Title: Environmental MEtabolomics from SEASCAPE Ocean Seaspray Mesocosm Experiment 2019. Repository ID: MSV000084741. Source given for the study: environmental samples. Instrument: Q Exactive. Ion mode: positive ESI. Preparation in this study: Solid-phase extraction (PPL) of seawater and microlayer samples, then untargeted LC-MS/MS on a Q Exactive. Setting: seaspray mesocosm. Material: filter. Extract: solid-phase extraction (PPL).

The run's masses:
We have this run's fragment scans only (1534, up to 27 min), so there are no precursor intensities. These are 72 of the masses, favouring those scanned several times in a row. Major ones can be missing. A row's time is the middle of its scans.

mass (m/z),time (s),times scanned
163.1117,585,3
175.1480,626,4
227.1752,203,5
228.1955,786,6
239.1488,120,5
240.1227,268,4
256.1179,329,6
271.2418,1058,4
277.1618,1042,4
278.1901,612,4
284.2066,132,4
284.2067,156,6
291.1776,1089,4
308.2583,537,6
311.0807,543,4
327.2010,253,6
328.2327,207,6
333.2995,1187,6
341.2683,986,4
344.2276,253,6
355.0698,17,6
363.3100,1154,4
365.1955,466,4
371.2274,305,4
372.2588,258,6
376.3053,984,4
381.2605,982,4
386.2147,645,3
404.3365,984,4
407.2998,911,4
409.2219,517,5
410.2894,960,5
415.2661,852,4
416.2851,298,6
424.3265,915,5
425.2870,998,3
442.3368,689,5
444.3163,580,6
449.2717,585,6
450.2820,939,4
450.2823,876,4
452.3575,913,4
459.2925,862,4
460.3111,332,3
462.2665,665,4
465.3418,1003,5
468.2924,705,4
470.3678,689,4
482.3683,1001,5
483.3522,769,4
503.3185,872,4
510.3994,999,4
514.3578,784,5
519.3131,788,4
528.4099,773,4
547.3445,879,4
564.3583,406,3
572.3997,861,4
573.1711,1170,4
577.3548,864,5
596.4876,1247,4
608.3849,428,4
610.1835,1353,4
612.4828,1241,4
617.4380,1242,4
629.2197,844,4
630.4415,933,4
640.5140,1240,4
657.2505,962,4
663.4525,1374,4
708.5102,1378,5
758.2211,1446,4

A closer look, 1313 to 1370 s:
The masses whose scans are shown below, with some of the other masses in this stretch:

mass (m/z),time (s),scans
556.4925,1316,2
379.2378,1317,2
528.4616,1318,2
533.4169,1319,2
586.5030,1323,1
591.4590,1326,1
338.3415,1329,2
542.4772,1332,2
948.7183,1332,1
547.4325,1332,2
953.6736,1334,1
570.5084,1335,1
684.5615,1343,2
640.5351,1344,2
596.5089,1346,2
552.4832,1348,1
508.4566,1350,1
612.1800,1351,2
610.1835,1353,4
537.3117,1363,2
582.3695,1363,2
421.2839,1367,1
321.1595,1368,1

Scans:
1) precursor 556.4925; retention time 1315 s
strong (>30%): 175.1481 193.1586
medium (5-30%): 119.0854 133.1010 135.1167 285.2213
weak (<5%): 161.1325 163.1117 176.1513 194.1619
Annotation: Level 4: C33H62O5 | [M+NH4]+.
Peaks: 119.0854: C9H11+; 133.1010: C10H13+; 135.1167: C10H15+; 175.1481: C13H19+; 193.1586: C13H21O+; 285.2213: C20H29O+

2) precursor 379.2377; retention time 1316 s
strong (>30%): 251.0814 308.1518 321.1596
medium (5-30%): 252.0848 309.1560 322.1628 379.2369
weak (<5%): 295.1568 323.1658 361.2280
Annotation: Likely formula C24H30N2O2 ([M+H]+, ion C24H31N2O2+). (p = 0.99). Likely class: Anthracenes.
Peaks: 251.0814: C15H11N2O2+; 308.1518: C19H20N2O2+•; 321.1596: C20H21N2O2+; 379.2369: precursor
Ranked candidates for C24H30N2O2 [M+H]+: 1,4-bis(pentylamino)anthracene-9,10-dione, CCCCCNc1ccc(NCCCCC)c2c1C(=O)c1ccccc1C2=O: 0.48; 1,4-bis(3-methylbutylamino)anthracene-9,10-dione, CC(C)CCNc1ccc(NCCC(C)C)c2c1C(=O)c1ccccc1C2=O: 0.05; 1,4-bis(2-methylbutylamino)anthracene-9,10-dione, CCC(C)CNc1ccc(NCC(C)CC)c2c1C(=O)c1ccccc1C2=O: 0.04; 1,5-bis(pentylamino)anthracene-9,10-dione, CCCCCNc1cccc2c1C(=O)c1cccc(NCCCCC)c1C2=O: 0.03; none of these: 0.40

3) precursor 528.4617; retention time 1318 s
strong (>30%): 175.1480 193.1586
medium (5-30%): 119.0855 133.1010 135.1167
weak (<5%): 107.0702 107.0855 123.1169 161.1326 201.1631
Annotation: Ion formula probably C31H62NO5+. (p = 0.57).
Peaks: 119.0855: C9H11+; 133.1010: C10H13+; 135.1167: C10H15+; 175.1480: C13H19+; 193.1586: C13H21O+

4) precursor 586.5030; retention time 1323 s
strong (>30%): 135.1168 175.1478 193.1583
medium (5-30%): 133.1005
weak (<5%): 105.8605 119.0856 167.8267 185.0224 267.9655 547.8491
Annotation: Ion formula probably C34H68NO6+. (p = 0.51).
Peaks: 119.0856: C9H11+; 133.1005: C10H13+; 135.1168: C10H15+; 175.1478: C13H19+; 193.1583: C13H21O+

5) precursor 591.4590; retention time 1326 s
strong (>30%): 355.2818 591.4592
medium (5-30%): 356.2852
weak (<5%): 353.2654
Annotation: Ion formula probably C34H64NaO6+.
Peaks: 355.2818: C19H40NaO4+; 591.4592: precursor

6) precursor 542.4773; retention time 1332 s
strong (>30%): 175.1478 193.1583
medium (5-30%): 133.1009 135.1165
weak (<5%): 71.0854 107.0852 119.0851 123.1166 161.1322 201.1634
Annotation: Formula only (level 4): C32H60O5, [M+NH4]+.
Peaks: 119.0851: C9H11+; 133.1009: C10H13+; 135.1165: C10H15+; 175.1478: C13H19+; 193.1583: C13H21O+

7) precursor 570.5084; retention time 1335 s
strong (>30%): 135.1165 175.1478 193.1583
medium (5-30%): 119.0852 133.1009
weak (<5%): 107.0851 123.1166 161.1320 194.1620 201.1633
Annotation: Formula only (level 4): C34H64O5, [M+NH4]+.
Peaks: 119.0852: C9H11+; 133.1009: C10H13+; 135.1165: C10H15+; 175.1478: C13H19+; 193.1583: C13H21O+

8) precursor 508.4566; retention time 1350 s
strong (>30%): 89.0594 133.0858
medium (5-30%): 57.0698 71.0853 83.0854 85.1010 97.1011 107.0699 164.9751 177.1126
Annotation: Likely formula C28H58O6 ([M+NH4]+, ion C28H62NO6+). (p = 0.92).
Peaks: 57.0698: C4H9+; 71.0853: C5H11+; 83.0854: C6H11+; 85.1010: C6H13+; 97.1011: C7H13+; 107.0699: C4H11O3+
Ranked candidates for C28H58O6 [M+NH4]+: 2-[2-[2-[2-(2-octadecoxyethoxy)ethoxy]ethoxy]ethoxy]ethanol, CCCCCCCCCCCCCCCCCCOCCOCCOCCOCCOCCO: 0.49; none of these: 0.51

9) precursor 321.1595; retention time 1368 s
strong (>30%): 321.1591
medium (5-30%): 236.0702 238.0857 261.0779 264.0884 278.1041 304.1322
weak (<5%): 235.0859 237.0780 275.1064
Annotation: The ion is C20H21N2O2+. (p = 0.99).
Peaks: 235.0859: C15H11N2O+; 236.0702: C15H10NO2+; 237.0780: C15H11NO2+•; 238.0857: C15H12NO2+; 261.0779: C17H11NO2+•; 264.0884: C16H12N2O2+•; 275.1064: C19H15O2+; 278.1041: C17H14N2O2+•; 304.1322: C20H18NO2+; 321.1591: precursor

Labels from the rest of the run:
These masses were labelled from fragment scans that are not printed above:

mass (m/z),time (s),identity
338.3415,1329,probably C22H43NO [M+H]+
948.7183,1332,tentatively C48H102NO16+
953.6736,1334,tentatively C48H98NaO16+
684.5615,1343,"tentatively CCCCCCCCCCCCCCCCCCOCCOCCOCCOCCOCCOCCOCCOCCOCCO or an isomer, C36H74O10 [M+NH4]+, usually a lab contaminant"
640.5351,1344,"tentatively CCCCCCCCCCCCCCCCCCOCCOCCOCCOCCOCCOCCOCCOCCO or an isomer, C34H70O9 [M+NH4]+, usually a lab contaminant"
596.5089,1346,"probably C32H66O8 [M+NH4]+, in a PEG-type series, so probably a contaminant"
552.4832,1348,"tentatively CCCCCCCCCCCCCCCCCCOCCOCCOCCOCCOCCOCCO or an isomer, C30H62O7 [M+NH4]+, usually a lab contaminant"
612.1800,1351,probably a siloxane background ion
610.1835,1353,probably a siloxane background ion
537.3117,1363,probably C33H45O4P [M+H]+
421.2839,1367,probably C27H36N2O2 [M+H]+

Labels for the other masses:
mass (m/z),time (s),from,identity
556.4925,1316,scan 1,probably C33H62O5 [M+NH4]+
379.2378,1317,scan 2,probably C24H30N2O2 [M+H]+
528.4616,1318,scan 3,tentatively C31H62NO5+
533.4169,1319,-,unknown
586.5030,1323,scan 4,tentatively C34H68NO6+
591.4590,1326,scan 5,tentatively C34H64NaO6+
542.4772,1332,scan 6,probably C32H60O5 [M+NH4]+
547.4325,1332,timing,probably [M+Na]+ of the molecule that gives 542.4772 (C32H60O5)
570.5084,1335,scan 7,probably C34H64O5 [M+NH4]+
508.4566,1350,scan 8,"probably C28H58O6 [M+NH4]+, in a PEG-type series, so probably a contaminant"
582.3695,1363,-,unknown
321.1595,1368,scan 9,C20H21N2O2+

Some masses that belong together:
- At 1332 s, 2 masses probably come from one molecule, C32H60O5: 542.4772 [M+NH4]+ and 547.4325 [M+Na]+.